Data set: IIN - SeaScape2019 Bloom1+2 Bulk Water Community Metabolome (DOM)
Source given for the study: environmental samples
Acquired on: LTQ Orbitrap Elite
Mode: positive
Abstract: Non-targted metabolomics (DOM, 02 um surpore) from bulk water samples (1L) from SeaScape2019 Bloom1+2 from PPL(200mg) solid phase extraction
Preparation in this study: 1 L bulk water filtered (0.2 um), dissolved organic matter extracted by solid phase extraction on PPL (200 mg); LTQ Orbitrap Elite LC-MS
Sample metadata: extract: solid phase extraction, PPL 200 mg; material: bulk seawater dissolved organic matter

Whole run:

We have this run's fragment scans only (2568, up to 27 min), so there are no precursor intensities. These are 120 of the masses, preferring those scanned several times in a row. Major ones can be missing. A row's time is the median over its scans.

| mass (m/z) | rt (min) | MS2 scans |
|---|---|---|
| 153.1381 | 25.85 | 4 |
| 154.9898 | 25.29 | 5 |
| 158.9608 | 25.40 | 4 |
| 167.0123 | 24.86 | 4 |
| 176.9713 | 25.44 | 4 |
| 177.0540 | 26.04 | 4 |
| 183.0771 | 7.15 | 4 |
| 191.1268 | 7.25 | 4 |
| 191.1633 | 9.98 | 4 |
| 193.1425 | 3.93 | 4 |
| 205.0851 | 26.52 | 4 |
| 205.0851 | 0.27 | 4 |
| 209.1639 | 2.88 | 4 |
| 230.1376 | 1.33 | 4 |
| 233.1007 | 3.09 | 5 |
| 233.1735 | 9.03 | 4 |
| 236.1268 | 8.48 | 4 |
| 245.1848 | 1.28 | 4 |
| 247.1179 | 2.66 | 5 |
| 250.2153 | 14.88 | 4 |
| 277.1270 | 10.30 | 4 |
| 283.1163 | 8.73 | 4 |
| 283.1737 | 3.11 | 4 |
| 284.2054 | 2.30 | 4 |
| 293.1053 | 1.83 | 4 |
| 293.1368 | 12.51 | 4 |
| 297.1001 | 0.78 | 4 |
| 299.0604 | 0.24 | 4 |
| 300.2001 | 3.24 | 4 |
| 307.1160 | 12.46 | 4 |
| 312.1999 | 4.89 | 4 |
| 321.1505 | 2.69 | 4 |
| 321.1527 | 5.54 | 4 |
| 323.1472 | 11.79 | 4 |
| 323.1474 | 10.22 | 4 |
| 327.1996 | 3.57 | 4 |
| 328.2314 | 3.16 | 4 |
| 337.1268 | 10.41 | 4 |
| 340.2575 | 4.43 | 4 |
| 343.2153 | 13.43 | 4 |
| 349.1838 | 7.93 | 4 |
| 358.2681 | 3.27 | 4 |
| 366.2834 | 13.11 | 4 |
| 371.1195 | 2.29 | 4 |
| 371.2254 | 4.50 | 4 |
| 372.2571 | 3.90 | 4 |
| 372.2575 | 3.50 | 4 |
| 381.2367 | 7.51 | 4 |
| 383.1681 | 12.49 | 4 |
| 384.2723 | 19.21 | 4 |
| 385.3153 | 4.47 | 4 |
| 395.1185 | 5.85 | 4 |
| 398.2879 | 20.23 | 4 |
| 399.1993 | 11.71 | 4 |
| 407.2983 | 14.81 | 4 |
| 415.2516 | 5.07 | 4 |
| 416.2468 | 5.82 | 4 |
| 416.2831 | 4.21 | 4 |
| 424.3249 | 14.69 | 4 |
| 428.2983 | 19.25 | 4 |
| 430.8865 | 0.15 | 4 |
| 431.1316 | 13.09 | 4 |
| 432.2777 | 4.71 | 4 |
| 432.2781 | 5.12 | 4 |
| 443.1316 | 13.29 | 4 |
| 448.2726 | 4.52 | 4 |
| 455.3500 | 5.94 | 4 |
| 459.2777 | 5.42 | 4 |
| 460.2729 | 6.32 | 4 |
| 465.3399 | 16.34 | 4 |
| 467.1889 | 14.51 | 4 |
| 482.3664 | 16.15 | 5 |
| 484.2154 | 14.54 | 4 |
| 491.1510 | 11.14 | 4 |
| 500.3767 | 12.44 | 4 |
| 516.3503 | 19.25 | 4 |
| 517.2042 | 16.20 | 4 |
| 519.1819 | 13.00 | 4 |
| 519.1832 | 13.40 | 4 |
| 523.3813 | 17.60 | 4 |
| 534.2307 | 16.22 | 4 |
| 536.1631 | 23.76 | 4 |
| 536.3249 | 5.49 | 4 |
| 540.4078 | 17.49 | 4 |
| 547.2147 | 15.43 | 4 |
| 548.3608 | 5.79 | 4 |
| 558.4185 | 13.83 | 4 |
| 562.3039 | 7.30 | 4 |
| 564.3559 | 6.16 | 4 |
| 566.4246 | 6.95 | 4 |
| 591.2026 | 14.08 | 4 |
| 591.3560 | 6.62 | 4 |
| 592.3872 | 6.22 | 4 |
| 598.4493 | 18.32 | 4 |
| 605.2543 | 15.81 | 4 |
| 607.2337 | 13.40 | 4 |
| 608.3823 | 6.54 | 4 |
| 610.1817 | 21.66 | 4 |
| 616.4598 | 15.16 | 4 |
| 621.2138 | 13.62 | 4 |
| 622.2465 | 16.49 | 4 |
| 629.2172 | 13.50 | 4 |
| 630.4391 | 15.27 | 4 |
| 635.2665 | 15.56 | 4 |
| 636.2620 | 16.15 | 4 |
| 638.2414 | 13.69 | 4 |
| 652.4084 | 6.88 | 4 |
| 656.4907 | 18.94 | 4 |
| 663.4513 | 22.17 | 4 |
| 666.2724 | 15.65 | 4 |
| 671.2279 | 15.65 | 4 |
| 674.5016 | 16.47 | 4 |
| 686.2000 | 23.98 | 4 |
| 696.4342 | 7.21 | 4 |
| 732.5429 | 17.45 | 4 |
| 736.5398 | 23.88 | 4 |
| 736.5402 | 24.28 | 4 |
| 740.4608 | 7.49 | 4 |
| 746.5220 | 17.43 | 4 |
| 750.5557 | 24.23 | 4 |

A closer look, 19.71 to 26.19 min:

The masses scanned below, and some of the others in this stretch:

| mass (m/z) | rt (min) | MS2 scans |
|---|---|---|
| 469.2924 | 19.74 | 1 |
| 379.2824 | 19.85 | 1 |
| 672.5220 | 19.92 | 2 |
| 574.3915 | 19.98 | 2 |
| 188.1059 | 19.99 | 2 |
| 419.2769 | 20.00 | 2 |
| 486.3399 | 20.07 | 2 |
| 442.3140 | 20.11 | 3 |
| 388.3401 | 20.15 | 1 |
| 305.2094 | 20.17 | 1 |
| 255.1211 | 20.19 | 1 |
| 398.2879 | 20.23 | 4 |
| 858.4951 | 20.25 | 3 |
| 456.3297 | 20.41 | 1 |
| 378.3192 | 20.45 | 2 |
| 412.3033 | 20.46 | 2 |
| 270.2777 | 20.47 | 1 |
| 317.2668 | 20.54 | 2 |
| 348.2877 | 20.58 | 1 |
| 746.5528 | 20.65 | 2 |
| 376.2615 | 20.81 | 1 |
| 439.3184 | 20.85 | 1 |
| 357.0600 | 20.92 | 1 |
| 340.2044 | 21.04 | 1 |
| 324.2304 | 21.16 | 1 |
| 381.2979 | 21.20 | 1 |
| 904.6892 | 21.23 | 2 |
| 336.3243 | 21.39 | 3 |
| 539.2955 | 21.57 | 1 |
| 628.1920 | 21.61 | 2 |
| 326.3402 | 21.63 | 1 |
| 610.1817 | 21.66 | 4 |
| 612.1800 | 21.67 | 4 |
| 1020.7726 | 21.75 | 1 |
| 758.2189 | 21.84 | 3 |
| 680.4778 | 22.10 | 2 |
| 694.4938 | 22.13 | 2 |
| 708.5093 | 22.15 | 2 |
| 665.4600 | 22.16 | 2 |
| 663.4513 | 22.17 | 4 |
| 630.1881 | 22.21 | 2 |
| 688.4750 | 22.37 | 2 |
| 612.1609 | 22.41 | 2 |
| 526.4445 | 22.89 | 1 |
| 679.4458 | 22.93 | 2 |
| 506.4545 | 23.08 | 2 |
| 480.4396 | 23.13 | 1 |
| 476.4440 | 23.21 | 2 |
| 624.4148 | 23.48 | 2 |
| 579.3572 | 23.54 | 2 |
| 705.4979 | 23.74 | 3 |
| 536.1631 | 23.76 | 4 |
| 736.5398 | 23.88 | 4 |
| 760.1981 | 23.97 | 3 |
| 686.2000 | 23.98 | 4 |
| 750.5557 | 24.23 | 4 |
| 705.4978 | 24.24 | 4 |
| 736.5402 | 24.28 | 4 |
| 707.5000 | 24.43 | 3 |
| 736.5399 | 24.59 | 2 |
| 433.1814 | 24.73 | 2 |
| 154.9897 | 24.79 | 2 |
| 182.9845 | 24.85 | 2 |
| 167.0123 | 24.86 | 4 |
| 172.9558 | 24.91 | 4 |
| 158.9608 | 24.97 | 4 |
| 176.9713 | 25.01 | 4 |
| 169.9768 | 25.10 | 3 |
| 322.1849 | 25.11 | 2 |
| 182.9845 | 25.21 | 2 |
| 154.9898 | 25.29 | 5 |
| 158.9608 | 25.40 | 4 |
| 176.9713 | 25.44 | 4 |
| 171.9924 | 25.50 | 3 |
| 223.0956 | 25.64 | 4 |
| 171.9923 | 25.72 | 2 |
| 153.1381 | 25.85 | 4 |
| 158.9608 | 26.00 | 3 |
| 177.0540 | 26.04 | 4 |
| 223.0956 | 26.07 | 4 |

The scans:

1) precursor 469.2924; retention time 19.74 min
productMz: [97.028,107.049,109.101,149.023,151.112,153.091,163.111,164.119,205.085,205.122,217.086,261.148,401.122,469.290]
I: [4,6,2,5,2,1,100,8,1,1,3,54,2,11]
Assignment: Ion formula probably C29H41O5+. (p = 0.51).
Peak assignments: 469.290: precursor; 261.148: C16H21O3+; 163.111: C11H15O+; 149.023: C8H5O3+; 107.049: C7H7O+; 97.028: C5H5O2+

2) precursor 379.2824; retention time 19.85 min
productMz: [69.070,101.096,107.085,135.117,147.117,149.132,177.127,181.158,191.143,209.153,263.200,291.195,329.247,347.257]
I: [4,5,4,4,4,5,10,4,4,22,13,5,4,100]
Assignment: Ion formula C23H39O4+; adduct and structure open. (p = 0.99).
Peak assignments: 347.257: C22H35O3+; 291.195: C18H27O3+; 263.200: C17H27O2+; 209.153: C13H21O2+; 191.143: C13H19O+; 177.127: C12H17O+; 149.132: C11H17+; 101.096: C6H13O+; 69.070: C5H9+

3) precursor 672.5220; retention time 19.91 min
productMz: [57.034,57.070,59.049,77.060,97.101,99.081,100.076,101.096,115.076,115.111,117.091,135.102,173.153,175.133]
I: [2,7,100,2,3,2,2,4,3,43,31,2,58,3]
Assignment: C34H74NO11+; most likely C34H70O11 as [M+NH4]+. No structure assigned. (p = 0.97). Likely class: Organooxygen compounds.
Peak assignments: 173.153: C10H21O2+; 117.091: C6H13O2+; 115.111: C7H15O+; 59.049: C3H7O+; 57.070: C4H9+
Candidates for C34H70O11 [M+NH4]+, with the chance of each: CCCCOC(C)COC(C)COC(C)COC(C)COC(C)COC(C)COC(C)COC(C)COC(C)COC(C)CO, p=0.20; CCCCOCC(C)OCC(C)OCC(C)OCC(C)OCC(C)OCC(C)OCC(C)OCC(C)OCC(C)OCC(C)O (in silico), p=0.18; something else, p=0.62

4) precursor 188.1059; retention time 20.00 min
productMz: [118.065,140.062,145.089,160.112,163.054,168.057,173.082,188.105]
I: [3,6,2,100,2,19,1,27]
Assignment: Ion formula C12H14NO+; adduct and structure open. (p = 0.99).
Peak assignments: 188.105: precursor; 160.112: C11H14N+

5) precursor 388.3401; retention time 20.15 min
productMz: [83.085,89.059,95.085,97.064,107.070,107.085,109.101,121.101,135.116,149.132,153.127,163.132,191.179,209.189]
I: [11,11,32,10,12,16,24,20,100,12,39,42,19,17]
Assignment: C22H46NO4+; most likely C22H42O4 as [M+NH4]+. No structure assigned. (p = 0.95).
Peak assignments: 209.189: C14H25O+; 191.179: C14H23+; 163.132: C8H19O3+; 153.127: C10H17O+; 149.132: C11H17+; 135.116: C10H15+; 121.101: C9H13+; 109.101: C8H13+; 107.085: C8H11+; 107.070: C4H11O3+; 97.064: C6H9O+; 95.085: C7H11+; 83.085: C6H11+

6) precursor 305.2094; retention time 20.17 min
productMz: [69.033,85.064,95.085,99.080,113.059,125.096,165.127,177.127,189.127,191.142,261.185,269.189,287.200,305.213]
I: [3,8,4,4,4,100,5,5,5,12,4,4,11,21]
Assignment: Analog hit: testolactone | CC12CCC3C(CC=C4CC(=O)C=CC43C)C1CCC(=O)O2 | [M+H]+ | delta +4.0313 | +H4. So [M+H]+ of C19H28O3. The link is tentative.
Peak assignments: 305.213: precursor; 287.200: C19H27O2+; 269.189: C19H25O+; 191.142: C13H19O+; 189.127: C13H17O+; 177.127: C12H17O+; 165.127: C11H17O+; 125.096: C8H13O+; 99.080: C6H11O+; 95.085: C7H11+; 85.064: C5H9O+

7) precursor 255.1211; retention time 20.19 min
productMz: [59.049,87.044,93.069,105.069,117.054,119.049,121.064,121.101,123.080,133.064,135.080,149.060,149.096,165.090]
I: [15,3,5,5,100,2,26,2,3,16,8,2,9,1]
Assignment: Ion formula C13H19O5+; adduct and structure open. (p = 0.98).
Peak assignments: 149.096: C10H13O+; 135.080: C9H11O+; 133.064: C9H9O+; 121.064: C8H9O+; 117.054: C5H9O3+; 105.069: C8H9+; 93.069: C7H9+; 59.049: C3H7O+

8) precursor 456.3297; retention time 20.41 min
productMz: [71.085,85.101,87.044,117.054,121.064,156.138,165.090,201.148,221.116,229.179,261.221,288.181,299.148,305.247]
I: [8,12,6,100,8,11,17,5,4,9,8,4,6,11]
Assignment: Ion formula C25H46NO6+; adduct and structure open. (p = 0.98).
Peak assignments: 305.247: C20H33O2+; 299.148: C15H23O6+; 288.181: C14H26NO5+; 261.221: C18H29O+; 229.179: C13H25O3+; 221.116: C13H17O3+; 201.148: C11H21O3+; 165.090: C10H13O2+; 156.138: C9H18NO+; 121.064: C8H9O+; 117.054: C5H9O3+; 87.044: C4H7O2+; 85.101: C6H13+; 71.085: C5H11+

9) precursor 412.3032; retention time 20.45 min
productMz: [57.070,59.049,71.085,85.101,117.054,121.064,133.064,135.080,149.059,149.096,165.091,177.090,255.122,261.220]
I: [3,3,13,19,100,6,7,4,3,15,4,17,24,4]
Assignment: C23H42NO5+; most likely C23H38O5 as [M+NH4]+. No structure assigned. (p = 0.99).
Peak assignments: 261.220: C18H29O+; 255.122: C13H19O5+; 177.090: C11H13O2+; 165.091: C10H13O2+; 149.096: C10H13O+; 133.064: C9H9O+; 121.064: C8H9O+; 117.054: C5H9O3+; 85.101: C6H13+; 71.085: C5H11+

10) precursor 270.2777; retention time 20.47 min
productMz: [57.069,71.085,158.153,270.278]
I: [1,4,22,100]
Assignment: C17H36NO+; most likely C17H35NO as [M+H]+. No structure assigned. (p = 0.96).
Peak assignments: 270.278: precursor; 158.153: C9H20NO+; 71.085: C5H11+; 57.069: C4H9+
Candidates for C17H35NO [M+H]+, with the chance of each: N,N-bis(2-ethylhexyl)formamide, CCCCC(CC)CN(C=O)CC(CC)CCCC, p=0.28; N,N-dioctylformamide, CCCCCCCCN(C=O)CCCCCCCC, p=0.06; N-octylnonanamide, CCCCCCCCNC(=O)CCCCCCCC, p=0.04; something else, p=0.62

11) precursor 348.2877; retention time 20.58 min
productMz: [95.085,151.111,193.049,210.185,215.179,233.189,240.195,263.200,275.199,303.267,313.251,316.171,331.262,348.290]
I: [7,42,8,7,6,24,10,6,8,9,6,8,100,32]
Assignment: Ion formula C22H38NO2+; adduct and structure open. (p = 1.00).
Peak assignments: 348.290: precursor; 331.262: C22H35O2+; 313.251: C22H33O+; 303.267: C21H35O+; 275.199: C18H27O2+; 263.200: C17H27O2+; 240.195: C14H26NO2+; 233.189: C16H25O+; 215.179: C16H23+; 210.185: C13H24NO+; 151.111: C10H15O+; 95.085: C7H11+

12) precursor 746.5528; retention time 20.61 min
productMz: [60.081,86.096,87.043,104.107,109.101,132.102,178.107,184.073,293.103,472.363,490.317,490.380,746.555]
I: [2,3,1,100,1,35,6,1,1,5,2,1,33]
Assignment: C44H76NO8+; most likely C44H75NO8 as [M+H]+. No structure assigned. (p = 1.00). Likely class: Glycerolipids.
Peak assignments: 746.555: precursor; 472.363: C26H50NO6+; 178.107: C7H16NO4+; 132.102: C6H14NO2+; 104.107: C5H14NO+

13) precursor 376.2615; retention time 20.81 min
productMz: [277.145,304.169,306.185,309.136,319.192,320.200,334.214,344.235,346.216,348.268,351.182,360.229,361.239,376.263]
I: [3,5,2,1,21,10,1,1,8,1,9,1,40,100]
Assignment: Ion formula C26H34NO+; adduct and structure open. (p = 0.98).
Peak assignments: 376.263: precursor; 361.239: C25H31NO+•; 346.216: C24H28NO+; 320.200: C22H26NO+; 319.192: C22H25NO+•; 306.185: C21H24NO+; 304.169: C21H22NO+

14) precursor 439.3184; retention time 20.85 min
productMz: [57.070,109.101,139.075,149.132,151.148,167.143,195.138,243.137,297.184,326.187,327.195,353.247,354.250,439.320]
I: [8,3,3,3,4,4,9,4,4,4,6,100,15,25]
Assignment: Ion formula C29H43O3+; adduct and structure open. (p = 0.97).
Peak assignments: 439.320: precursor; 353.247: C24H33O2+; 327.195: C21H27O3+; 297.184: C20H25O2+; 195.138: C12H19O2+; 151.148: C11H19+; 57.070: C4H9+

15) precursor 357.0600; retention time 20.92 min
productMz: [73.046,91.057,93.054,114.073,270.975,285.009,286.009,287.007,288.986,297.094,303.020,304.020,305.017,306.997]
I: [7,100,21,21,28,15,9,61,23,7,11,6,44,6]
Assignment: Fragments with one fitting formula: 93.054 C3H9O3+. No confident formula. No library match.

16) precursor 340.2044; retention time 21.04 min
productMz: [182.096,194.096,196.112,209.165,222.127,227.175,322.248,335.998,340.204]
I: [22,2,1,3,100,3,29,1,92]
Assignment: Ion formula probably C25H26N+. (p = 0.77).
Peak assignments: 340.204: precursor; 222.127: C16H16N+; 182.096: C13H12N+

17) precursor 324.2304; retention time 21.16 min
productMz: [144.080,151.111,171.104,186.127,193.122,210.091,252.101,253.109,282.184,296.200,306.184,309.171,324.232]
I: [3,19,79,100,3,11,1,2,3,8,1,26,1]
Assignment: Ion formula C22H30NO+; adduct and structure open. (p = 0.96).
Peak assignments: 324.232: precursor; 296.200: C20H26NO+; 210.091: C14H12NO+; 186.127: C13H16N+; 171.104: C12H13N+•; 151.111: C10H15O+

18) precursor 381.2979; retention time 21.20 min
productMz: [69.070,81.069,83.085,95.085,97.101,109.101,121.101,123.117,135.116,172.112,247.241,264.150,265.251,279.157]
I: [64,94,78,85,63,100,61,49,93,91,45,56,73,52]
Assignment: Ion formula C23H41O4+; adduct and structure open. (p = 0.99).
Peak assignments: 265.251: C18H33O+; 247.241: C18H31+; 135.116: C10H15+; 123.117: C9H15+; 121.101: C9H13+; 109.101: C8H13+; 97.101: C7H13+; 95.085: C7H11+; 83.085: C6H11+; 81.069: C6H9+; 69.070: C5H9+

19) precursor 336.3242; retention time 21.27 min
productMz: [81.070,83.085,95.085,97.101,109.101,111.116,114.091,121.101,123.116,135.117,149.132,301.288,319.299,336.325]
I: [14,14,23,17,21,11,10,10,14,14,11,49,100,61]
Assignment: Ion formula C22H42NO+; adduct and structure open. (p = 0.99).
Peak assignments: 336.325: precursor; 319.299: C22H39O+; 301.288: C22H37+; 149.132: C11H17+; 135.117: C10H15+; 123.116: C9H15+; 121.101: C9H13+; 114.091: C6H12NO+; 111.116: C8H15+; 109.101: C8H13+; 97.101: C7H13+; 95.085: C7H11+; 83.085: C6H11+; 81.070: C6H9+

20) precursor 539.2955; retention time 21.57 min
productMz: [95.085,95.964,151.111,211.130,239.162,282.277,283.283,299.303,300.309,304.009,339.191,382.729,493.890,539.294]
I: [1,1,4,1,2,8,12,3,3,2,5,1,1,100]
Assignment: Ion formula probably C30H44NaO7+.

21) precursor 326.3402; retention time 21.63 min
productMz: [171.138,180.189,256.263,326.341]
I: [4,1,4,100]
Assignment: [M+H]+ of C21H43NO; a weak lead is amylamine-C16:0, CCCCCCCCCCCCCCCC(=O)NCCCCC or something close to it.

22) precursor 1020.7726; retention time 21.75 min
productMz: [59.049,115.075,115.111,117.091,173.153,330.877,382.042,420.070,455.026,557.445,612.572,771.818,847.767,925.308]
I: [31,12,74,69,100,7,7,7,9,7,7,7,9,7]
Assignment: Fragments with one fitting formula: 173.153 C10H21O2+, 117.091 C6H13O2+, 115.111 C7H15O+, 115.075 C6H11O2+, 59.049 C3H7O+. No confident formula. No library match.

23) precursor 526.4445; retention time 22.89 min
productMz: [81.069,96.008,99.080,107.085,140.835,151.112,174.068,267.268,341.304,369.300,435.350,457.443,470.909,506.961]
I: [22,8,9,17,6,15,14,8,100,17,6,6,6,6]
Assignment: Ion formula probably C31H60NO5+. (p = 0.58).
Peak assignments: 369.300: C22H41O4+; 341.304: C21H41O3+; 267.268: C18H35O+; 174.068: C11H10O2+•; 151.112: C10H15O+; 107.085: C8H11+; 99.080: C6H11O+; 96.008: C4H2NO2+; 81.069: C6H9+

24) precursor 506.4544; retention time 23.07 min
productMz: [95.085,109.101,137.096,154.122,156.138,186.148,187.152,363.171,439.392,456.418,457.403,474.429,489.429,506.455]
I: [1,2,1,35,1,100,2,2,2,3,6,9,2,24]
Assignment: Ion formula C32H60NO3+; adduct and structure open. (p = 0.99).
Peak assignments: 506.455: precursor; 474.429: C31H56NO2+; 457.403: C31H53O2+; 186.148: C10H20NO2+; 154.122: C9H16NO+

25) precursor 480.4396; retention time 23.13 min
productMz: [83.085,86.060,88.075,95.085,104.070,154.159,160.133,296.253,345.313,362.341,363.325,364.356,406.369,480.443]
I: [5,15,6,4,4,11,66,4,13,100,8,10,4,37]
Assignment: Ion formula probably C30H58NO3+. (p = 0.53).
Peak assignments: 480.443: precursor; 364.356: C24H46NO+; 363.325: C24H43O2+; 362.341: C24H44NO+; 160.133: C8H18NO2+; 154.159: C10H20N+; 104.070: C4H10NO2+; 88.075: C4H10NO+; 86.060: C4H8NO+; 83.085: C6H11+

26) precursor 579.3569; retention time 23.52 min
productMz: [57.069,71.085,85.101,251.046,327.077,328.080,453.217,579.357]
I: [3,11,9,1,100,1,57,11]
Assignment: C36H52O4P+; most likely C36H51O4P as [M+H]+. No structure assigned. (p = 0.97). Likely class: Organic phosphoric acids and derivatives.
Peak assignments: 579.357: precursor; 453.217: C27H34O4P+; 327.077: C18H16O4P+; 85.101: C6H13+; 71.085: C5H11+
Candidates for C36H51O4P [M+H]+, with the chance of each: bis(4-nonylphenyl) phenyl phosphate, CCCCCCCCCc1ccc(OP(=O)(Oc2ccccc2)Oc2ccc(CCCCCCCCC)cc2)cc1, p=0.05; bis(2-nonylphenyl) phenyl phosphate, CCCCCCCCCc1ccccc1OP(=O)(Oc1ccccc1)Oc1ccccc1CCCCCCCCC, p=0.05; something else, p=0.90

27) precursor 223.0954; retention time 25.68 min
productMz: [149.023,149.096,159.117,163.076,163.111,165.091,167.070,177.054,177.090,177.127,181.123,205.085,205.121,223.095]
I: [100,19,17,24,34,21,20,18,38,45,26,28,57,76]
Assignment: C12H15O4+; most likely C12H14O4 as [M+H]+. No structure assigned. (p = 0.96).
Peak assignments: 223.095: precursor; 205.085: C12H13O3+; 177.090: C11H13O2+; 177.054: C10H9O3+; 167.070: C9H11O3+; 165.091: C10H13O2+; 163.076: C10H11O2+; 149.096: C10H13O+; 149.023: C8H5O3+
Candidates for C12H14O4 [M+H]+, with the chance of each: Diethyl phthalate, CCOC(=O)c1ccccc1C(=O)OCC, p=0.18; Monobutyl phthalate, CCCCOC(=O)c1ccccc1C(=O)O, p=0.06; something else, p=0.76

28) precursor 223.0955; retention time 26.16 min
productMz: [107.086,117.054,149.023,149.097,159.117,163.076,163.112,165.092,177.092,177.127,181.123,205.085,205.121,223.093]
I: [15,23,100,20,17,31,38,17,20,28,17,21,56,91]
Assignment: C12H15O4+; most likely C12H14O4 as [M+H]+. No structure assigned. (p = 0.97).
Peak assignments: 205.085: C12H13O3+; 163.076: C10H11O2+; 149.023: C8H5O3+; 117.054: C5H9O3+; 107.086: C8H11+
Candidates for C12H14O4 [M+H]+, with the chance of each: Diethyl phthalate, CCOC(=O)c1ccccc1C(=O)OCC, p=0.18; Monobutyl phthalate, CCCCOC(=O)c1ccccc1C(=O)O, p=0.06; something else, p=0.76

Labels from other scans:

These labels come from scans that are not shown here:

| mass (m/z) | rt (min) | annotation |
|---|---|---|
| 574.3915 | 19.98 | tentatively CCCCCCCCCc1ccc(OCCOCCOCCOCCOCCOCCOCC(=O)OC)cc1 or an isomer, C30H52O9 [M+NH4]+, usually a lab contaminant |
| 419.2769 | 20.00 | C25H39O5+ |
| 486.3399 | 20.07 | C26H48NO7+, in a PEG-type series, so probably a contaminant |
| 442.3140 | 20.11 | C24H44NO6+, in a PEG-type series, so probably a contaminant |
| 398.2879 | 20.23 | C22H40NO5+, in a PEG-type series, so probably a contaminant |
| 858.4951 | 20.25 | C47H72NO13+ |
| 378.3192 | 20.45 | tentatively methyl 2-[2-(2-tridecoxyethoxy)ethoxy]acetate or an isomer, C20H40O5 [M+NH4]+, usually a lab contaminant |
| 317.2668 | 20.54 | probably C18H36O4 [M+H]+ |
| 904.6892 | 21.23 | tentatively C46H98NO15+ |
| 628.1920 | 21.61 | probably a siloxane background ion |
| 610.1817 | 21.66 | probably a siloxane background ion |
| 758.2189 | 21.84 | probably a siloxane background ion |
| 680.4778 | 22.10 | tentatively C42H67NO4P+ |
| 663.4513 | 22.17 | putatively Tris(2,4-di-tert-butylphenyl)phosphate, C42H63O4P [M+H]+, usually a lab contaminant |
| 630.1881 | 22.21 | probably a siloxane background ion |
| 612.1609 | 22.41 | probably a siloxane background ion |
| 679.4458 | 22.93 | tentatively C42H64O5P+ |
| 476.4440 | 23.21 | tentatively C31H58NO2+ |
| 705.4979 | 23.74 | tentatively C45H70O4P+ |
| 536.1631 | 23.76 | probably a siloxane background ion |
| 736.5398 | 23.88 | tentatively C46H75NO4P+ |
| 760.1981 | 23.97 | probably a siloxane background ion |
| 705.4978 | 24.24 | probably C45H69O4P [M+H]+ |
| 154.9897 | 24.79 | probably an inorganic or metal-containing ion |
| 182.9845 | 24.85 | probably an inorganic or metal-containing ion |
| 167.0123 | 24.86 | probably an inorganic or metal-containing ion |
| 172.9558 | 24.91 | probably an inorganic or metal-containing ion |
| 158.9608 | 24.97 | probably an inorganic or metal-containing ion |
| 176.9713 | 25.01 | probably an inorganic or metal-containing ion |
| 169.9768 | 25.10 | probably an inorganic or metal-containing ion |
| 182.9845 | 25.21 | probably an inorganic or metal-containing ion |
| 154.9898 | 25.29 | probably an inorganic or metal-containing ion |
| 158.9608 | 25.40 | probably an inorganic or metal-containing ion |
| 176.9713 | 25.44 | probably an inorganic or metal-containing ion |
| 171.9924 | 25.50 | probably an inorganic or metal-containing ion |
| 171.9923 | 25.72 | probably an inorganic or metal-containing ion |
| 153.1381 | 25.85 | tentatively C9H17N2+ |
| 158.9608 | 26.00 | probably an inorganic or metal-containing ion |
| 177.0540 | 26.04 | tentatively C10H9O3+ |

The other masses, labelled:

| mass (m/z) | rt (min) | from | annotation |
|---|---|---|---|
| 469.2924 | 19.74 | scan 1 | tentatively C29H41O5+ |
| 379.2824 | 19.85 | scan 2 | C23H39O4+ |
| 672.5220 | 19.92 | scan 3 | probably C34H70O11 [M+NH4]+ |
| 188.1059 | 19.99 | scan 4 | C12H14NO+ |
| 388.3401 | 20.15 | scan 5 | probably C22H42O4 [M+NH4]+ |
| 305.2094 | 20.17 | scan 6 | probably C19H28O3 [M+H]+ |
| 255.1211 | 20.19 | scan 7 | C13H19O5+ |
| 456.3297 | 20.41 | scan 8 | C25H46NO6+ |
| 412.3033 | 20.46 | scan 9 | probably C23H38O5 [M+NH4]+ |
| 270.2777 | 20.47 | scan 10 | probably C17H35NO [M+H]+ |
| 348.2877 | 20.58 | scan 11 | C22H38NO2+ |
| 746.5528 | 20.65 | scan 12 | probably C44H75NO8 [M+H]+ |
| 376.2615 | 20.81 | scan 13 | C26H34NO+ |
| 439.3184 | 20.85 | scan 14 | C29H43O3+ |
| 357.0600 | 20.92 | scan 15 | unknown |
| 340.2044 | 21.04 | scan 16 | tentatively C25H26N+ |
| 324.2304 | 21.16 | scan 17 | C22H30NO+ |
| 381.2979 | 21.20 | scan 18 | C23H41O4+ |
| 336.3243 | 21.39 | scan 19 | C22H42NO+ |
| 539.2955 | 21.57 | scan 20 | tentatively C30H44NaO7+ |
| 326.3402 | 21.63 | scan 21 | tentatively amylamine-C16:0 or an isomer, C21H43NO [M+H]+, usually a lab contaminant |
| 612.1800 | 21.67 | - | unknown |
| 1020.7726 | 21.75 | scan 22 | unknown |
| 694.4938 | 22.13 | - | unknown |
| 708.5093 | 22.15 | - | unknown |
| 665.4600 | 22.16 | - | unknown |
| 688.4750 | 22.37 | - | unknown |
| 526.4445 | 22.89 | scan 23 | tentatively C31H60NO5+ |
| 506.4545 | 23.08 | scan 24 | C32H60NO3+ |
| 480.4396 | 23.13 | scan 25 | tentatively C30H58NO3+ |
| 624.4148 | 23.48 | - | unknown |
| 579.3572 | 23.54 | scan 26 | probably C36H51O4P [M+H]+ |
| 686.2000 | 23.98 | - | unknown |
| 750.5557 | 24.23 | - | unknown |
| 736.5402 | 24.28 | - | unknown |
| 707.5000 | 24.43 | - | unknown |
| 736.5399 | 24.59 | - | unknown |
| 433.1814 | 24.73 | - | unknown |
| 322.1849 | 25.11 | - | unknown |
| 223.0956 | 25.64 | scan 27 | probably C12H14O4 [M+H]+ |
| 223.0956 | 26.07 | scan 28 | probably C12H14O4 [M+H]+ |